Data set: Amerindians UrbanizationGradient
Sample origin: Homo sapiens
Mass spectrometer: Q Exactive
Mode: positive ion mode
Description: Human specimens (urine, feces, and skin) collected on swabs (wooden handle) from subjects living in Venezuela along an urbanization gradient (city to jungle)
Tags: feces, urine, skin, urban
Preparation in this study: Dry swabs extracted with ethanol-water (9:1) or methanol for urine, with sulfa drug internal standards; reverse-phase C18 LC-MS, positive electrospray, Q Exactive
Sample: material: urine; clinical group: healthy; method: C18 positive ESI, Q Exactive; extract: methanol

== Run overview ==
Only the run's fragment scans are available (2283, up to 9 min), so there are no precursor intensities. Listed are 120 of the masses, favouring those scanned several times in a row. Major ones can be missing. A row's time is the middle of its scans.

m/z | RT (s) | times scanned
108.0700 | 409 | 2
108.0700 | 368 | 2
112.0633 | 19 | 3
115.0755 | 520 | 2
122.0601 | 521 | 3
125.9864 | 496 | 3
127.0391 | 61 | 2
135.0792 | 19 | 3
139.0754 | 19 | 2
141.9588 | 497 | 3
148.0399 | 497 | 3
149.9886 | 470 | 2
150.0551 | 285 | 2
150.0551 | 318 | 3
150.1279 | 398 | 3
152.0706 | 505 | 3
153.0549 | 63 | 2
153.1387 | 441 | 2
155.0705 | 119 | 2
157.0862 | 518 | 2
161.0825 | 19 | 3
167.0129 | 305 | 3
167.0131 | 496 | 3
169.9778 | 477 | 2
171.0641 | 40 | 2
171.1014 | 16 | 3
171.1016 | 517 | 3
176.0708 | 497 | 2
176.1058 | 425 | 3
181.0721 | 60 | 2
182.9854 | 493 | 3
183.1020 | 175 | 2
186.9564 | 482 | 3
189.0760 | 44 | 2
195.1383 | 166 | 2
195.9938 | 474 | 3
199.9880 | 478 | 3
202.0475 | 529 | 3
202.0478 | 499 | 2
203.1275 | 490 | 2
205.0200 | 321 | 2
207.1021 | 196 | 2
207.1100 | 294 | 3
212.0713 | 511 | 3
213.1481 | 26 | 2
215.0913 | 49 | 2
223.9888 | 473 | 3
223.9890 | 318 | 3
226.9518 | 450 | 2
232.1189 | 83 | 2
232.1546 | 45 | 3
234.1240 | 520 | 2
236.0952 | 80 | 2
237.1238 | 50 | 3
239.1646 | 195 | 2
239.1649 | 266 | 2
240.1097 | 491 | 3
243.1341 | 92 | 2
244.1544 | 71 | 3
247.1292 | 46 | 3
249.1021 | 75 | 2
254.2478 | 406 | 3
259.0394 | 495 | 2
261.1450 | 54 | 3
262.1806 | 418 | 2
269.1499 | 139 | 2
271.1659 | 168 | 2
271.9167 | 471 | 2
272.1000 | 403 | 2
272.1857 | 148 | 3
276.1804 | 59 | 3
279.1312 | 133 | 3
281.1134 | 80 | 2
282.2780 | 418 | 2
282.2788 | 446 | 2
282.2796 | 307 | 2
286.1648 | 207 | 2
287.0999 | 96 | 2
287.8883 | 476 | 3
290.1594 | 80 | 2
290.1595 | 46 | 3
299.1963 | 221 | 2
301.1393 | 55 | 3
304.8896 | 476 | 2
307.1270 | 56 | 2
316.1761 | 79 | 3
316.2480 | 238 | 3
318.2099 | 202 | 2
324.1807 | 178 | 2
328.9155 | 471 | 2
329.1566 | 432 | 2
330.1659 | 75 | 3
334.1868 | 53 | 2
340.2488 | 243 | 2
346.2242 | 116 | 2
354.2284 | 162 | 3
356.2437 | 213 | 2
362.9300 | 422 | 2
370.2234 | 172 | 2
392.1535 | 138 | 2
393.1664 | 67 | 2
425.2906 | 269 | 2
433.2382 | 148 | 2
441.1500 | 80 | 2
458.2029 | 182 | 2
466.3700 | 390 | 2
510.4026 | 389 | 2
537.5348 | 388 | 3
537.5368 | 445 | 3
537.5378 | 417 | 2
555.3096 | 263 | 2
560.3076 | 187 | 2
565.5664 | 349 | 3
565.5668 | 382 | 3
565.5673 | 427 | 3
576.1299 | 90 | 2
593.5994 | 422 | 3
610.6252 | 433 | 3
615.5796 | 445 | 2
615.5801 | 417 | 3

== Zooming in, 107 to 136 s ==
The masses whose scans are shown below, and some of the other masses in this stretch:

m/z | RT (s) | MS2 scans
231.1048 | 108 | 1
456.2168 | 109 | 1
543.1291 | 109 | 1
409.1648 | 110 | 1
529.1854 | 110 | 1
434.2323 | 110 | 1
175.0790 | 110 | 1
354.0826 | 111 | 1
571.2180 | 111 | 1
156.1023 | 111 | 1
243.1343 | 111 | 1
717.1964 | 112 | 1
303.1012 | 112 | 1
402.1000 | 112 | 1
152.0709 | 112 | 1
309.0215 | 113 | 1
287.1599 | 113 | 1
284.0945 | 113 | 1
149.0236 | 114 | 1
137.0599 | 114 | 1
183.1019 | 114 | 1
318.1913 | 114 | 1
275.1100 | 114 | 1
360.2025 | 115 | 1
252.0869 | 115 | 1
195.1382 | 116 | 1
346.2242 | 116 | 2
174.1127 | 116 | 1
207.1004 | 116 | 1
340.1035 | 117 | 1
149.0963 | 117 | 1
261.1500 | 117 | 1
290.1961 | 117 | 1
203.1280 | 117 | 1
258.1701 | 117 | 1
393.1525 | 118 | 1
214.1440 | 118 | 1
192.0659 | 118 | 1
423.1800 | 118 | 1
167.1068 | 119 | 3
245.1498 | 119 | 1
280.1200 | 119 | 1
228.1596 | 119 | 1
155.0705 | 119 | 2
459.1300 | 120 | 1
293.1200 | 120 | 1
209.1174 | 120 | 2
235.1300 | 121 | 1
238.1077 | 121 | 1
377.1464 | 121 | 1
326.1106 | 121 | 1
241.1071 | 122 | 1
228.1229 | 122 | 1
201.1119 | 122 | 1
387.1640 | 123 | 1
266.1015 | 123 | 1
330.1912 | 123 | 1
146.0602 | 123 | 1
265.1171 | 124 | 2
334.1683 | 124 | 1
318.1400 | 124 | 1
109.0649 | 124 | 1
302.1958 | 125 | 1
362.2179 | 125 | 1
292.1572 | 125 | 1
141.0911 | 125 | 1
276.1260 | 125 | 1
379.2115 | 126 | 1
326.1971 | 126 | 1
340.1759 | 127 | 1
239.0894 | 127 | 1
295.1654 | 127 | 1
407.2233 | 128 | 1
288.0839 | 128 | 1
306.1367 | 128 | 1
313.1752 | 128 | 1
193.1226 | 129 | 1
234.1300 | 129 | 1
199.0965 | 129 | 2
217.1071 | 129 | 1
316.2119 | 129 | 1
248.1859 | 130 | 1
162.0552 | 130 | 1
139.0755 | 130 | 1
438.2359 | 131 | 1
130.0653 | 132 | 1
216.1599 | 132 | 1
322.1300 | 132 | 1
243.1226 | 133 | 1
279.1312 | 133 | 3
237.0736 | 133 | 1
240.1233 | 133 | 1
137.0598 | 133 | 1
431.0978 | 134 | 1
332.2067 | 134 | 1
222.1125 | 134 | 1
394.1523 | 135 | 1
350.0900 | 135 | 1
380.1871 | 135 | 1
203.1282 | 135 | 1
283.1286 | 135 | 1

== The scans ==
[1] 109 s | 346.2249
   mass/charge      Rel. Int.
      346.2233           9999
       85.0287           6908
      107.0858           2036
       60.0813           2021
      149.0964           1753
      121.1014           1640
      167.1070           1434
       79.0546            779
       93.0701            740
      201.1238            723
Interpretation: C17H32NO6+; most likely C17H31NO6 as [M+H]+. No structure assigned. Likely class: Fatty Acyls.
Assigned peaks: 60.0813 C3H10N+ | 79.0546 C6H7+ | 85.0287 C4H5O2+ | 93.0701 C7H9+ | 107.0858 C8H11+ | 121.1014 C9H13+ | 149.0964 C10H13O+ | 167.1070 C10H15O2+ | 346.2233 precursor

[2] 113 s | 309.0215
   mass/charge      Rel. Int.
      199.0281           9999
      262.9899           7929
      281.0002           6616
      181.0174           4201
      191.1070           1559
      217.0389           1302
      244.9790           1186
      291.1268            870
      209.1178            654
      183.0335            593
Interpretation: Likely calcium adduct ion: CaC11H13N2O4S+.

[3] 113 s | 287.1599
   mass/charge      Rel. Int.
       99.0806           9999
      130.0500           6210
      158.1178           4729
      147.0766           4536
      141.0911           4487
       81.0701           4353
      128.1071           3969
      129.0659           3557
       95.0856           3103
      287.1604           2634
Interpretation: C13H23N2O5+; most likely C13H22N2O5 as [M+H]+. No structure assigned. Likely class: Carboxylic acids and derivatives.
Assigned peaks: 81.0701 C6H9+ | 95.0856 C7H11+ | 99.0806 C6H11O+ | 128.1071 C7H14NO+ | 129.0659 C5H9N2O2+ | 130.0500 C5H8NO3+ | 141.0911 C8H13O2+ | 147.0766 C5H11N2O3+ | 158.1178 C8H16NO2+ | 287.1604 precursor

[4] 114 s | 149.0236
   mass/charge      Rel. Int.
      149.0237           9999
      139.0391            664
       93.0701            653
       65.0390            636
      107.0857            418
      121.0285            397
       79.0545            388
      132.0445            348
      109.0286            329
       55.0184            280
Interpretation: Composition C8H5O3+; not identified further.

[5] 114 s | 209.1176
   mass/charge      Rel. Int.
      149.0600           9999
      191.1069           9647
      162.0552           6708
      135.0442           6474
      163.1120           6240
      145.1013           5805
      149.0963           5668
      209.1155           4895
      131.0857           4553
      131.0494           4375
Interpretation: Composition C12H17O3+; not identified further.
Assigned peaks: 131.0494 C9H7O+ | 131.0857 C10H11+ (C2H6O3 lost) | 135.0442 C8H7O2+ (C4H10O lost) | 145.1013 C11H13+ (CH2O2 + H2O lost) | 149.0600 C9H9O2+ (C3H8O lost) | 149.0963 C10H13O+ (C2H4O2 lost) | 163.1120 C11H15O+ (CH2O2 lost) | 191.1069 C12H15O2+ (H2O lost) | 209.1155 precursor

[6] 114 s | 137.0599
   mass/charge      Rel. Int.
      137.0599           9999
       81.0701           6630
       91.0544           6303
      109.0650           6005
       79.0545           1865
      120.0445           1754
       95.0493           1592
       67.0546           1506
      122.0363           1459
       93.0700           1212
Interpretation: Composition C8H9O2+; not identified further.
Assigned peaks: 67.0546 C5H7+ (C3H2O2 lost) | 79.0545 C6H7+ (C2H2O2 lost) | 81.0701 C6H9+ (C2O2 lost) | 91.0544 C7H7+ (CH2O2 lost) | 93.0700 C7H9+ (CO2 lost) | 95.0493 C6H7O+ (C2H2O lost) | 109.0650 C7H9O+ (CO lost) | 122.0363 C7H6O2+• | 137.0599 precursor

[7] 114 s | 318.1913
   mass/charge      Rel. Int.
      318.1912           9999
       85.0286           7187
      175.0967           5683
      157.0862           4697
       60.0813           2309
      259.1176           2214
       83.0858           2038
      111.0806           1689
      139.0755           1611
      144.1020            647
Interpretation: A weak lead: CAR 8:1;O2, C15H27NO6, [M+H]+.
Assigned peaks: 60.0813 C3H10N+ | 83.0858 C6H11+ | 85.0286 C4H5O2+ | 111.0806 C7H11O+ | 139.0755 C8H11O2+ | 144.1020 C7H14NO2+ | 157.0862 C8H13O3+ | 175.0967 C8H15O4+ | 259.1176 C12H19O6+ (C3H9N lost) | 318.1912 precursor

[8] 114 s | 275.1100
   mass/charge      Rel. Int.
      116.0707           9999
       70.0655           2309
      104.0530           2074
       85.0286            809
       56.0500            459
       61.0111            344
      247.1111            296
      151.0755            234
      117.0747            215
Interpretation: Small ions: 116.0707 C5H10NO2+, 85.0286 C4H5O2+, 70.0655 C4H8N+. Often a marker: 70.0655 (proline immonium); isomers are possible.

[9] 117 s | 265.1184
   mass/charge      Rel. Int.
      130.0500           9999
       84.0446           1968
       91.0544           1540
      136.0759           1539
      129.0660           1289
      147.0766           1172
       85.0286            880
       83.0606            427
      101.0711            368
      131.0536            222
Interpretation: Level 2: Phenylacetylglutamine | C13H16N2O4 | [M+H]+ | NC(=O)CCC(NC(=O)Cc1ccccc1)C(=O)O. Compound class: Carboxylic acids and derivatives.
Assigned peaks: 83.0606 C4H7N2+ | 84.0446 C4H6NO+ | 91.0544 C7H7+ benzyl/tropylium | 101.0711 C4H9N2O+ | 129.0660 C5H9N2O2+ | 130.0500 C5H8NO3+ from *C(CCC(N)=O)C(=O)O | 136.0759 C8H10NO+ from *NC(=O)Cc1ccccc1 | 147.0766 C5H11N2O3+ from *NC(CCC(N)=O)C(=O)O

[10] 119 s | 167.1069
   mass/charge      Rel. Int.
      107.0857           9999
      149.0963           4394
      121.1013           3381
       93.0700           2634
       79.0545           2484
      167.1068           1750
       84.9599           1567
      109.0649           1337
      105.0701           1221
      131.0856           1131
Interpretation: Composition C10H15O2+; not identified further.
Assigned peaks: 79.0545 C6H7+ (C4H8O2 lost) | 93.0700 C7H9+ (C3H6O2 lost) | 105.0701 C8H9+ (C2H6O2 lost) | 107.0857 C8H11+ (C2H4O2 lost) | 109.0649 C7H9O+ (C3H6O lost) | 121.1013 C9H13+ (CH2O2 lost) | 131.0856 C10H11+ (2 H2O lost) | 149.0963 C10H13O+ (H2O lost) | 167.1068 precursor

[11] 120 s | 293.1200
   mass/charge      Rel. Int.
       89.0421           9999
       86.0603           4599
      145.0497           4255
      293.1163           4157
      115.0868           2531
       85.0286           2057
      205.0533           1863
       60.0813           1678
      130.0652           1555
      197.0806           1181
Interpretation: Small ions: 86.0603 C4H8NO+, 85.0286 C4H5O2+, 60.0813 C3H10N+. Often a marker: 85.0286 (the acylcarnitine marker); isomers are possible.

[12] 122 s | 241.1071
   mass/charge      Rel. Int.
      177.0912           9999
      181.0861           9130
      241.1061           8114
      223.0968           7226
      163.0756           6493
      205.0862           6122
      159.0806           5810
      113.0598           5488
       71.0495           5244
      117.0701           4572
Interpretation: C12H17O5+; most likely C12H16O5 as [M+H]+. No structure assigned.
Assigned peaks: 71.0495 C4H7O+ | 113.0598 C6H9O2+ | 117.0701 C9H9+ | 159.0806 C11H11O+ | 163.0756 C10H11O2+ (C2H6O3 lost) | 177.0912 C11H13O2+ (CH2O2 + H2O lost) | 181.0861 C10H13O3+ (C2H4O2 lost) | 205.0862 C12H13O3+ (2 H2O lost) | 223.0968 C12H15O4+ (H2O lost) | 241.1061 precursor

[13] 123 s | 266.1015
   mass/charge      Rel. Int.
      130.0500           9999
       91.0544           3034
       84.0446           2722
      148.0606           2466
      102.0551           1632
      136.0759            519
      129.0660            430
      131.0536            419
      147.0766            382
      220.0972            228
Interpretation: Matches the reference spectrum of N-Phenylacetylglutamic acid. Formula C13H15NO5, ion [M+H]+, structure N(C(=O)Cc1ccccc1)C(CCC(=O)O)C(=O)O. (Carboxylic acids and derivatives).
Assigned peaks: 84.0446 C4H6NO+ | 91.0544 C7H7+ benzyl/tropylium | 102.0551 C4H8NO2+ | 130.0500 C5H8NO3+ | 148.0606 C5H10NO4+ from *NC(CCC(=O)O)C(=O)O | 220.0972 C12H14NO3+ (CH2O2 lost)

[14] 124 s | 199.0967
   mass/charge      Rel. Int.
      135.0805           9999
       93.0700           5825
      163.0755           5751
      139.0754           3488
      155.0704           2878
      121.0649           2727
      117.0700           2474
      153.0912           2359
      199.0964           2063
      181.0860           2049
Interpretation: Composition C10H15O4+; not identified further.
Assigned peaks: 93.0700 C7H9+ | 117.0700 C9H9+ | 121.0649 C8H9O+ (C2H6O3 lost) | 135.0805 C9H11O+ (CH2O2 + H2O lost) | 139.0754 C8H11O2+ (C2H4O2 lost) | 153.0912 C9H13O2+ (CH2O2 lost) | 155.0704 C8H11O3+ (C2H4O lost) | 163.0755 C10H11O2+ (2 H2O lost) | 181.0860 C10H13O3+ (H2O lost) | 199.0964 precursor

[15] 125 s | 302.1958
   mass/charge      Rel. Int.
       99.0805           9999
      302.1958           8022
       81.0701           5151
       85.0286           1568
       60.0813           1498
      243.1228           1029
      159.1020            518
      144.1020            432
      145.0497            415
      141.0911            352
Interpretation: C15H28NO5+; most likely C15H27NO5 as [M+H]+. No structure assigned.
Assigned peaks: 60.0813 C3H10N+ | 81.0701 C6H9+ | 85.0286 C4H5O2+ | 99.0805 C6H11O+ | 144.1020 C7H14NO2+ | 145.0497 C6H9O4+ | 159.1020 C8H15O3+ | 243.1228 C12H19O5+ (C3H9N lost) | 302.1958 precursor
Ranked candidates for C15H27NO5 [M+H]+: CC1CCCC(CC(=O)OC(CC(=O)[O-])C[N+](C)(C)C)O1 (in silico): 12% | CCC1CCC(CC(=O)OC(CC(=O)[O-])C[N+](C)(C)C)O1 (in silico): 3% | something else: 85%

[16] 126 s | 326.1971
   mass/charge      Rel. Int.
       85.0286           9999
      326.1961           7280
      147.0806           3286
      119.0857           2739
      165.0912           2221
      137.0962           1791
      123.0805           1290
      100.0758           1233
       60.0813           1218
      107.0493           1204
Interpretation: CAR 10:3;O, C17H27NO5, [M+H]+; acylcarnitine by its class-specific fragments.
Assigned peaks: 60.0813 C3H10N+ | 85.0286 C4H5O2+ | 100.0758 C5H10NO+ | 107.0493 C7H7O+ | 119.0857 C9H11+ | 123.0805 C8H11O+ | 137.0962 C9H13O+ | 147.0806 C10H11O+ | 165.0912 C10H13O2+ | 326.1961 precursor

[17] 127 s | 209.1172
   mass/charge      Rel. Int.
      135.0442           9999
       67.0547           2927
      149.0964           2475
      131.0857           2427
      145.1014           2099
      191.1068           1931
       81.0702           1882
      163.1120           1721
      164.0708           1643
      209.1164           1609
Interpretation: Composition C12H17O3+; not identified further. Possibly formed in the source.
Assigned peaks: 67.0547 C5H7+ | 81.0702 C6H9+ | 131.0857 C10H11+ (C2H6O3 lost) | 135.0442 C8H7O2+ (C4H10O lost) | 145.1014 C11H13+ (CH2O2 + H2O lost) | 149.0964 C10H13O+ (C2H4O2 lost) | 163.1120 C11H15O+ (CH2O2 lost) | 191.1068 C12H15O2+ (H2O lost) | 209.1164 precursor

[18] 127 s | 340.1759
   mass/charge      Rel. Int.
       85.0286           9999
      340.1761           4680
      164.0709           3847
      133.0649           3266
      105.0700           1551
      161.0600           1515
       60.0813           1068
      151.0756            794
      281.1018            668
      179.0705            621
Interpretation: A weak lead: CAR 10:4;O2, C17H25NO6, [M+H]+.
Assigned peaks: 60.0813 C3H10N+ | 85.0286 C4H5O2+ | 105.0700 C8H9+ | 133.0649 C9H9O+ | 151.0756 C9H11O2+ | 161.0600 C10H9O2+ | 164.0709 C9H10NO2+ | 179.0705 C10H11O3+ | 281.1018 C14H17O6+ (C3H9N lost) | 340.1761 precursor

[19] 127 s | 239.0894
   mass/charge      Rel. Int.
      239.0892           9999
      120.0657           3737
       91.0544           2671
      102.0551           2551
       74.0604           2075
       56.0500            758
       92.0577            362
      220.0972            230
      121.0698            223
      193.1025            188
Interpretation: Composition C10H16NaO5+; not identified further. Another ion of the same compound would help confirm this.

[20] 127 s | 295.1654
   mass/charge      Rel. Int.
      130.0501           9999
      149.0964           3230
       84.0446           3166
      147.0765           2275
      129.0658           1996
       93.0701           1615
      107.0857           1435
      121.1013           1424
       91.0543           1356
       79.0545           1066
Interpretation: C15H23N2O4+; most likely C15H22N2O4 as [M+H]+. No structure assigned. Likely class: Carboxylic acids and derivatives.
Assigned peaks: 79.0545 C6H7+ | 84.0446 C4H6NO+ | 91.0543 C7H7+ | 93.0701 C7H9+ | 107.0857 C8H11+ | 121.1013 C9H13+ | 129.0658 C5H9N2O2+ | 130.0501 C5H8NO3+ | 147.0765 C5H11N2O3+ | 149.0964 C10H13O+

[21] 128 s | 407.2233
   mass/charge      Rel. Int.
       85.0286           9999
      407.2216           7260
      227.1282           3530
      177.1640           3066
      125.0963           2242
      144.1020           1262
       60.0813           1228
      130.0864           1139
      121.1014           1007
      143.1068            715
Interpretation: Ion formula probably C18H35N2O6S+. A better scan would help confirm this.
Assigned peaks: 60.0813 C3H10N+ | 85.0286 C4H5O2+ | 121.1014 C9H13+ | 125.0963 C8H13O+ | 130.0864 C6H12NO2+ | 143.1068 C8H15O2+ | 144.1020 C7H14NO2+ | 177.1640 C13H21+ | 227.1282 C12H19O4+ | 407.2216 precursor
Ranked candidates for C18H34N2O6S [M+H]+: CCCCCC(CC(=O)OC(CC(=O)[O-])C[N+](C)(C)C)SCC(N)C(=O)O (in silico): 12% | something else: 88%

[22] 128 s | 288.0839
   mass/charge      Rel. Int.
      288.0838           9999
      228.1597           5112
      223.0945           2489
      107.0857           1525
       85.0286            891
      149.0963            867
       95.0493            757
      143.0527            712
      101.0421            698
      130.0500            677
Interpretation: Comes out with scan 13, and together they fit one molecule, C13H15NO5, as [M+H]+ there and [M+Na]+ here. So this ion is probably C13H15NNaO5+.

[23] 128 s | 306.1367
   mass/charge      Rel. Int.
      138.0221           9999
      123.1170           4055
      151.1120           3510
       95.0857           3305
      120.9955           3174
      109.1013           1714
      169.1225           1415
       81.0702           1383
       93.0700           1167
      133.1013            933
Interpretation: Ion formula probably C13H24NO5S+. A better scan would help confirm this.
Assigned peaks: 81.0702 C6H9+ | 93.0700 C7H9+ | 95.0857 C7H11+ | 109.1013 C8H13+ | 120.9955 C3H5O3S+ | 123.1170 C9H15+ | 133.1013 C10H13+ | 138.0221 C3H8NO3S+ | 151.1120 C10H15O+ | 169.1225 C10H17O2+

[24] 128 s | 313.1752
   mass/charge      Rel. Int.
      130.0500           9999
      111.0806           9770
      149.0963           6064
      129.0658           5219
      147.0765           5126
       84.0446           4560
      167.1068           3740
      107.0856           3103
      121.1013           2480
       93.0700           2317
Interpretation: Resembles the [M+H]+ spectrum of FA 10:2 amide of glutamine (m/z 297.1809); the precursor differs by +O. 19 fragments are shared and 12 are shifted. Formula C15H24N2O5, [M+H]+. Most simply an extra oxygen (hydroxylated or oxidized form), position undetermined. The formula is firmer than the structure.
Assigned peaks: 84.0446 C4H6NO+ | 93.0700 C7H9+ | 107.0856 C8H11+ | 111.0806 C7H11O+ | 121.1013 C9H13+ | 129.0658 C5H9N2O2+ | 130.0500 C5H8NO3+ | 147.0765 C5H11N2O3+ | 149.0963 C10H13O+ | 167.1068 C10H15O2+

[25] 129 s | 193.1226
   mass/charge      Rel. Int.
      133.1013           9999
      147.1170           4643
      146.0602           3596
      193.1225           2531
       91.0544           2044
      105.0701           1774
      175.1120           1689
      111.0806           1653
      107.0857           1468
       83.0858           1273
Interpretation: Composition C12H17O2+; not identified further.
Assigned peaks: 83.0858 C6H11+ | 91.0544 C7H7+ | 105.0701 C8H9+ (C4H8O2 lost) | 107.0857 C8H11+ (C4H6O2 lost) | 111.0806 C7H11O+ (C5H6O lost) | 133.1013 C10H13+ (C2H4O2 lost) | 147.1170 C11H15+ (CH2O2 lost) | 175.1120 C12H15O+ (H2O lost) | 193.1225 precursor
Ranked candidates: Jasmonic acid, CCC=CCC1C(=O)CCC1CC(=O)O as [M+H-H2O]+: 27% | CC1(C)C2CC=C(C=CC(=O)O)C1C2 as [M+H]+: 8% | something else: 65%

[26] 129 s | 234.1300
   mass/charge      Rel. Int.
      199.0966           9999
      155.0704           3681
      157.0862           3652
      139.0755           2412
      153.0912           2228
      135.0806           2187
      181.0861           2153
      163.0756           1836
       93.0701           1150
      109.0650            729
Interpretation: Small ions: 93.0701 C7H9+.

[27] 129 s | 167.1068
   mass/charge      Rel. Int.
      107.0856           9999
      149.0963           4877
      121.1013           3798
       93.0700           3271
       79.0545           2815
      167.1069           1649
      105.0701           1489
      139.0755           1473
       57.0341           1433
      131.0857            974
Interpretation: Composition C10H15O2+; not identified further. Possibly formed in the source.
Assigned peaks: 57.0341 C3H5O+ | 79.0545 C6H7+ (C4H8O2 lost) | 93.0700 C7H9+ (C3H6O2 lost) | 105.0701 C8H9+ (C2H6O2 lost) | 107.0856 C8H11+ (C2H4O2 lost) | 121.1013 C9H13+ (CH2O2 lost) | 131.0857 C10H11+ (2 H2O lost) | 139.0755 C8H11O2+ (C2H4 lost) | 149.0963 C10H13O+ (H2O lost) | 167.1069 precursor

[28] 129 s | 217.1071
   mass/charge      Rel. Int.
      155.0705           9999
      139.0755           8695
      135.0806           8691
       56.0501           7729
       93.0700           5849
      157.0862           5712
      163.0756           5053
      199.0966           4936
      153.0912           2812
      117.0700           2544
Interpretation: C10H17O5+; most likely C10H16O5 as [M+H]+. No structure assigned.
Assigned peaks: 93.0700 C7H9+ | 117.0700 C9H9+ | 135.0806 C9H11O+ | 139.0755 C8H11O2+ (C2H6O3 lost) | 153.0912 C9H13O2+ (CH2O2 + H2O lost) | 155.0705 C8H11O3+ (C2H6O2 lost) | 157.0862 C8H13O3+ (C2H4O2 lost) | 163.0756 C10H11O2+ (3 H2O lost) | 199.0966 C10H15O4+ (H2O lost)

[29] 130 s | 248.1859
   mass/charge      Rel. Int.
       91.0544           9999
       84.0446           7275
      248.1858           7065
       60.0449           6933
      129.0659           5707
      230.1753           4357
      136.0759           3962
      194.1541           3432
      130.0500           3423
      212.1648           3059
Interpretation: A weak lead: SPB 12:1;O4, C12H25NO4, [M+H]+.
Assigned peaks: 60.0449 C2H6NO+ | 84.0446 C4H6NO+ | 91.0544 C7H7+ | 130.0500 C5H8NO3+ | 136.0759 C8H10NO+ | 194.1541 C12H20NO+ (3 H2O lost) | 212.1648 C12H22NO2+ (2 H2O lost) | 230.1753 C12H24NO3+ (H2O lost) | 248.1858 precursor

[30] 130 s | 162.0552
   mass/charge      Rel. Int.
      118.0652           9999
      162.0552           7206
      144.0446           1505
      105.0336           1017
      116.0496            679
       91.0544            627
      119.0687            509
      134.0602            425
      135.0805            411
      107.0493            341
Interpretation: Level 2: Indole-3-carboxylic acid | C9H7NO2 | [M+H]+ | O=C(O)c1c[nH]c2ccccc12. (Organoheterocyclic compounds > Indoles and derivatives).
Assigned peaks: 91.0544 C7H7+ (C2HNO2 lost) | 116.0496 C8H6N+ (CH2O2 lost) | 118.0652 C8H8N+ (CO2 lost) | 134.0602 C8H8NO+ (CO lost) | 144.0446 C9H6NO+ (H2O lost) | 162.0552 precursor

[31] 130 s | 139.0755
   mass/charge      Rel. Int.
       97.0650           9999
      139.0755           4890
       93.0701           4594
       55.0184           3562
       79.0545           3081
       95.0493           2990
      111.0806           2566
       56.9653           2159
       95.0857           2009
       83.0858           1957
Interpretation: Composition C8H11O2+; not identified further.
Assigned peaks: 55.0184 C3H3O+ (C5H8O lost) | 79.0545 C6H7+ (C2H4O2 lost) | 83.0858 C6H11+ (C2O2 lost) | 93.0701 C7H9+ (CH2O2 lost) | 95.0493 C6H7O+ (C2H4O lost) | 95.0857 C7H11+ (CO2 lost) | 97.0650 C6H9O+ (C2H2O lost) | 111.0806 C7H11O+ (CO lost) | 139.0755 precursor

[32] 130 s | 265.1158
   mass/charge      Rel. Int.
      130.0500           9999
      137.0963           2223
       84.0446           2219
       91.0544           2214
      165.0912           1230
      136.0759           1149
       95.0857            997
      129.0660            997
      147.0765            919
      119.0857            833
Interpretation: Ion formula probably C11H18N2NaO4+. Another ion of the same compound would help confirm this.
Assigned peaks: 84.0446 C4H6NO+ | 91.0544 C7H7+ | 95.0857 C7H11+ | 119.0857 C9H11+ | 129.0660 C5H9N2O2+ | 130.0500 C5H8NO3+ | 136.0759 C8H10NO+ | 137.0963 C9H13O+ | 147.0765 C5H11N2O3+ | 165.0912 C10H13O2+

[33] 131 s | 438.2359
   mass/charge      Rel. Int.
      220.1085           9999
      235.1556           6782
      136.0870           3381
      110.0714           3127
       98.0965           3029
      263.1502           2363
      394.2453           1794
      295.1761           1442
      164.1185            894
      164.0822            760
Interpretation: Mass differences fit CO2 to 394.2453, C8H13NO5 to 235.1556. Small ions: 164.1185 C9H14N3+, 136.0870 C7H10N3+, 110.0714 C5H8N3+, 98.0965 C6H12N+. Often a marker: 110.0714 (histidine immonium); isomers are possible.

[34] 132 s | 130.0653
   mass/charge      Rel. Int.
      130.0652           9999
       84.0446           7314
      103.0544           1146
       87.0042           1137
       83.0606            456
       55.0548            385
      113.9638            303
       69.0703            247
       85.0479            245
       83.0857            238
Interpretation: Composition C9H8N+; not identified further. Another ion of the same compound would help confirm this.

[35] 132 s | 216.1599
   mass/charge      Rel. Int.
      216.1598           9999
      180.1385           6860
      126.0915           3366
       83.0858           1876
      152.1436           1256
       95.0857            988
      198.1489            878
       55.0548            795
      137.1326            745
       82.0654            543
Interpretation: Composition C11H22NO3+; not identified further.
Assigned peaks: 55.0548 C4H7+ | 82.0654 C5H8N+ | 83.0858 C6H11+ | 95.0857 C7H11+ | 126.0915 C7H12NO+ (C4H10O2 lost) | 137.1326 C10H17+ (CH5NO3 lost) | 152.1436 C10H18N+ (CH2O2 + H2O lost) | 180.1385 C11H18NO+ (2 H2O lost) | 198.1489 C11H20NO2+ (H2O lost) | 216.1598 precursor

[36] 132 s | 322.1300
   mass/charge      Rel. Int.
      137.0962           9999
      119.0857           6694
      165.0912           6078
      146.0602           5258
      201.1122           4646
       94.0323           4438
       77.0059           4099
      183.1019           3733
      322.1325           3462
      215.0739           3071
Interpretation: C13H24NO6S+; most likely C13H23NO6S as [M+H]+. No structure assigned. Likely class: Carboxylic acids and derivatives.
Assigned peaks: 77.0059 C2H5OS+ | 94.0323 C2H8NOS+ | 119.0857 C9H11+ | 137.0962 C9H13O+ | 146.0602 C9H8NO+ | 165.0912 C10H13O2+ | 183.1019 C10H15O3+ | 201.1122 C10H17O4+ | 215.0739 C10H15O3S+ | 322.1325 precursor
Ranked candidates for C13H23NO6S [M+H]+: NC(CSC(CCCCCCC(=O)O)CC(=O)O)C(=O)O (in silico): 13% | something else: 87%

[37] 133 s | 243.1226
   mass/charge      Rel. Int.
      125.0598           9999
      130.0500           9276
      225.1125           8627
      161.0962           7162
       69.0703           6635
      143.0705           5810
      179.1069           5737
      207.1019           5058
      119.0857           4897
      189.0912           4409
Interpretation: Composition C12H19O5+; not identified further.
Assigned peaks: 69.0703 C5H9+ | 119.0857 C9H11+ | 125.0598 C7H9O2+ | 143.0705 C7H11O3+ | 161.0962 C11H13O+ | 179.1069 C11H15O2+ (CH2O2 + H2O lost) | 189.0912 C12H13O2+ (3 H2O lost) | 207.1019 C12H15O3+ (2 H2O lost) | 225.1125 C12H17O4+ (H2O lost)

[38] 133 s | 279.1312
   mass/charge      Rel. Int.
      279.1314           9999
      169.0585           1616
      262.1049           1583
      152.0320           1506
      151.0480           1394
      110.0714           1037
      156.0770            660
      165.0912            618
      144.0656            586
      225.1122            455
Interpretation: C12H20N2NaO4+; most likely C12H20N2O4 as [M+Na]+. No structure assigned. Likely class: Carboxylic acids and derivatives.
Assigned peaks: 144.0656 C6H10NO3+ | 151.0480 C5H8N2NaO2+ | 152.0320 C5H7NNaO3+ | 165.0912 C10H13O2+ | 169.0585 C5H10N2NaO3+ | 225.1122 C12H17O4+ (H3N2Na lost) | 262.1049 C12H17NNaO4+ (NH3 lost) | 279.1314 precursor
Ranked candidates for C12H20N2O4 [M+Na]+: 5-amino-2-(hept-2-enoylamino)-5-oxopentanoic acid, CCCCC=CC(=O)NC(CCC(N)=O)C(=O)O (in silico): 12% | N(2)-[(2E)-3-methylhex-2-enoyl]-glutamine, CCCC(C)=CC(=O)NC(CCC(N)=O)C(=O)O: 4% | something else: 84%

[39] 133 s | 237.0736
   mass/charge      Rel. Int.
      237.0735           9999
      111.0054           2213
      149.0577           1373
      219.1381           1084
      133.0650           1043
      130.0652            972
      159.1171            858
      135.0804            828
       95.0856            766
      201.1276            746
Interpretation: Ion formula probably C10H14NaO5+.
Assigned peaks: 95.0856 C7H11+ | 111.0054 C3H4NaO3+ | 133.0650 C9H9O+ | 135.0804 C9H11O+ | 149.0577 C7H10NaO2+ (C3H4O3 lost) | 237.0735 precursor

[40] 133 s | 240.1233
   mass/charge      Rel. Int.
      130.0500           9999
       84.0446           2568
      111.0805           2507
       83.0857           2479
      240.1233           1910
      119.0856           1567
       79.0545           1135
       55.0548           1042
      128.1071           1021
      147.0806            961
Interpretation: Composition C12H18NO4+; not identified further. Likely class: Carboxylic acids and derivatives.
Assigned peaks: 55.0548 C4H7+ | 79.0545 C6H7+ | 83.0857 C6H11+ | 84.0446 C4H6NO+ | 111.0805 C7H11O+ | 119.0856 C9H11+ | 128.1071 C7H14NO+ | 130.0500 C5H8NO3+ | 147.0806 C10H11O+ (C2H7NO3 lost) | 240.1233 precursor

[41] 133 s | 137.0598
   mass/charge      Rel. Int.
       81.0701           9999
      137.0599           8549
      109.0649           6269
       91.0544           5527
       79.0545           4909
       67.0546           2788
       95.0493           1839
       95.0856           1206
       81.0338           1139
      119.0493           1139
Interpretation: Composition C8H9O2+; not identified further.
Assigned peaks: 67.0546 C5H7+ (C3H2O2 lost) | 79.0545 C6H7+ (C2H2O2 lost) | 81.0338 C5H5O+ (C3H4O lost) | 81.0701 C6H9+ (C2O2 lost) | 91.0544 C7H7+ (CH2O2 lost) | 95.0493 C6H7O+ (C2H2O lost) | 109.0649 C7H9O+ (CO lost) | 119.0493 C8H7O+ (H2O lost) | 137.0599 precursor

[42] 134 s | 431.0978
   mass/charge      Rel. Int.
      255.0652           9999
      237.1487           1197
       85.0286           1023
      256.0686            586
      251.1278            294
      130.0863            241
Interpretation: Mass differences fit C6H8O6 to 255.0652. Small ions: 85.0286 C4H5O2+.

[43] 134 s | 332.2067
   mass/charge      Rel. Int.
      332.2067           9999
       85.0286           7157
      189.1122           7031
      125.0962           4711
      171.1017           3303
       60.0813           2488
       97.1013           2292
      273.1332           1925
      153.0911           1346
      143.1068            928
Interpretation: Fragments are those of a acylcarnitine. Mass fits CAR 9:1;O2, C16H29NO6, as [M+H]+.
Assigned peaks: 60.0813 C3H10N+ | 85.0286 C4H5O2+ | 97.1013 C7H13+ | 125.0962 C8H13O+ | 143.1068 C8H15O2+ | 153.0911 C9H13O2+ | 171.1017 C9H15O3+ | 189.1122 C9H17O4+ | 273.1332 C13H21O6+ (C3H9N lost) | 332.2067 precursor

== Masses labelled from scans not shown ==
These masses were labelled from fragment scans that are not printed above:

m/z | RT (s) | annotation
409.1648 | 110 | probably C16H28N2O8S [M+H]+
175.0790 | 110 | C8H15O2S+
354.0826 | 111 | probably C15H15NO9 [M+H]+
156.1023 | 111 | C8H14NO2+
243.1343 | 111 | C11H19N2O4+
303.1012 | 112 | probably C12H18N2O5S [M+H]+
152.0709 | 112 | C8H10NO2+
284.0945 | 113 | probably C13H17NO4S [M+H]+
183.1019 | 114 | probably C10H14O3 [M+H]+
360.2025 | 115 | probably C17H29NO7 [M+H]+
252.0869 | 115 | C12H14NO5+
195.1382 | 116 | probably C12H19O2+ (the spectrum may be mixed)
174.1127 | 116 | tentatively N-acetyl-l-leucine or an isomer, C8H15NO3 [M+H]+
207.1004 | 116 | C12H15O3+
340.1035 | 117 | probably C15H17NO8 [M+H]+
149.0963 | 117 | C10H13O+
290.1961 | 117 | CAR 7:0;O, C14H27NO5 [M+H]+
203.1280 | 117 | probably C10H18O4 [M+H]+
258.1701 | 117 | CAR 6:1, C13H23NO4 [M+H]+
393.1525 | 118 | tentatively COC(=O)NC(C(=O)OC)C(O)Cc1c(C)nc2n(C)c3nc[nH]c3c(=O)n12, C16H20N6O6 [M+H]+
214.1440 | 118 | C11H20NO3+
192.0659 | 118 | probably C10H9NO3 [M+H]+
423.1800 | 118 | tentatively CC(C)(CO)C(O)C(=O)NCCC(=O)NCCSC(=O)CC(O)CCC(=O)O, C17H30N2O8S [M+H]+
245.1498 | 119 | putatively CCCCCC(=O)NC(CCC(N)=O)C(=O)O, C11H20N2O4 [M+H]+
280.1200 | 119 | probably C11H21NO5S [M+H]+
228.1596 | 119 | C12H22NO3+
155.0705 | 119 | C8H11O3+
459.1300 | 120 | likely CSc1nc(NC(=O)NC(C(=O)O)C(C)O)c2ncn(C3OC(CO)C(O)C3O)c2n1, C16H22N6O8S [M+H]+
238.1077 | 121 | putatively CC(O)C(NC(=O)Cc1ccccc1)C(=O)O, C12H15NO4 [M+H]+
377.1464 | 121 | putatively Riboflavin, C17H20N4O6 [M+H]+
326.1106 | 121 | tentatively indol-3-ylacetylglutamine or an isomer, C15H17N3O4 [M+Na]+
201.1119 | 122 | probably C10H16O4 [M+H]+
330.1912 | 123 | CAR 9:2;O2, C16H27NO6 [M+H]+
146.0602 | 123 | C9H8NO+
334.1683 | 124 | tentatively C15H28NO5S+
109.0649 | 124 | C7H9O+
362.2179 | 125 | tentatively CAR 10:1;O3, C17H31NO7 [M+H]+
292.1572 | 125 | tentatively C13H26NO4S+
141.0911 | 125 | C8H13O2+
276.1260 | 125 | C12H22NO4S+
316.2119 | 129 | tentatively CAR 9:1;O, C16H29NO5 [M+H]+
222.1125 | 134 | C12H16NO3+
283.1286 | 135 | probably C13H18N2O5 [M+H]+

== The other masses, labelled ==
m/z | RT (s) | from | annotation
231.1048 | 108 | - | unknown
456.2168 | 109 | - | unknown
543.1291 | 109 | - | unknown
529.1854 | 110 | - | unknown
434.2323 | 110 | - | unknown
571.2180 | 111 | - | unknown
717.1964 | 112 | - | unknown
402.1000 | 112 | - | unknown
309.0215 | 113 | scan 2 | probably a calcium adduct ion
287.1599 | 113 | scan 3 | probably C13H22N2O5 [M+H]+
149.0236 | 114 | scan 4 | probably C8H5O3+
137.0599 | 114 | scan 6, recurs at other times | C8H9O2+ (perhaps background, or a peak's tail)
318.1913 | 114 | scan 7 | tentatively CAR 8:1;O2, C15H27NO6 [M+H]+
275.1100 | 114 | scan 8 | unknown
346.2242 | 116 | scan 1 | probably C17H31NO6 [M+H]+
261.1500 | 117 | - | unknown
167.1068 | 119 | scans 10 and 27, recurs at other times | C10H15O2+ (perhaps background, or a peak's tail)
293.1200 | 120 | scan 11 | unknown
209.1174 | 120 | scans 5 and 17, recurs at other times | C12H17O3+ (perhaps background, or a peak's tail)
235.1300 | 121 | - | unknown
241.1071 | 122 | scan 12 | probably C12H16O5 [M+H]+
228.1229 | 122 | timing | probably [M+H-NH3]+ of the molecule that gives 245.1498 (putatively CCCCCC(=O)NC(CCC(N)=O)C(=O)O)
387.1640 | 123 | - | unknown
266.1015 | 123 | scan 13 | putatively N-Phenylacetylglutamic acid, C13H15NO5 [M+H]+
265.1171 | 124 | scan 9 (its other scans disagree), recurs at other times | putatively Phenylacetylglutamine, C13H16N2O4 [M+H]+ (perhaps background, or a peak's tail)
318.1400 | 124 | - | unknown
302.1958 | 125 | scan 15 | probably C15H27NO5 [M+H]+
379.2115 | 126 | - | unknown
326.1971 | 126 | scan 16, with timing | CAR 10:3;O, C17H27NO5 [M+H]+, though it may just be [M+H-2H2O]+ of the molecule that gives 362.2179 (tentatively CAR 10:1;O3)
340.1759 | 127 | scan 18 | tentatively CAR 10:4;O2, C17H25NO6 [M+H]+
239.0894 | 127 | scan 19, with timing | probably [M+Na]+ of the molecule that gives 217.1071 (C10H16O5)
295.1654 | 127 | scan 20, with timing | probably [M+H-H2O]+ of the molecule that gives 313.1752 (C15H24N2O5)
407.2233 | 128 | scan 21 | tentatively C18H35N2O6S+
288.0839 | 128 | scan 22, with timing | probably [M+Na]+ of the molecule that gives 266.1015 (putatively N-Phenylacetylglutamic acid)
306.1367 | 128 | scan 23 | tentatively C13H24NO5S+
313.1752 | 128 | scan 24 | probably C15H24N2O5 [M+H]+
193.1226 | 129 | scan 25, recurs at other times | C12H17O2+ (perhaps background, or a peak's tail)
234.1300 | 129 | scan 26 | unknown
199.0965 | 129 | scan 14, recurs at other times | C10H15O4+ (perhaps background, or a peak's tail)
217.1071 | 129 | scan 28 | probably C10H16O5 [M+H]+
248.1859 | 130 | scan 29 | tentatively SPB 12:1;O4, C12H25NO4 [M+H]+
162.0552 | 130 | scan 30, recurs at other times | putatively Indole-3-carboxylic acid, C9H7NO2 [M+H]+ (perhaps background, or a peak's tail)
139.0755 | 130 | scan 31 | C8H11O2+
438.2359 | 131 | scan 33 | unknown
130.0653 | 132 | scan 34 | probably C9H8N+
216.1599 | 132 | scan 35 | C11H22NO3+
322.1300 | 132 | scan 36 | probably C13H23NO6S [M+H]+
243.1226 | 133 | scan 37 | C12H19O5+
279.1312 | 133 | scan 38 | probably C12H20N2O4 [M+Na]+
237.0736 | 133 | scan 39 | tentatively C10H14NaO5+
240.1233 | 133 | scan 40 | C12H18NO4+
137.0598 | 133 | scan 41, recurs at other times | C8H9O2+ (perhaps background, or a peak's tail)
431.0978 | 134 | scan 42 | unknown
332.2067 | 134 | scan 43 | CAR 9:1;O2, C16H29NO6 [M+H]+
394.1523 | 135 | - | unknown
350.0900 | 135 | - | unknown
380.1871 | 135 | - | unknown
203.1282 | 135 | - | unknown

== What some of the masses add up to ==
- At 119 s, 2 masses probably come from one molecule, putatively CCCCCC(=O)NC(CCC(N)=O)C(=O)O (C11H20N2O4): 245.1498 [M+H]+ and 228.1229 [M+H-NH3]+.
- At 123 s, 2 masses probably come from one molecule, putatively N-Phenylacetylglutamic acid (C13H15NO5): 266.1015 [M+H]+ and 288.0839 [M+Na]+.
- At 128 s, 2 masses probably come from one molecule, C15H24N2O5: 313.1752 [M+H]+ and 295.1654 [M+H-H2O]+.
- At 129 s, 2 masses probably come from one molecule, C10H16O5: 217.1071 [M+H]+ and 239.0894 [M+Na]+.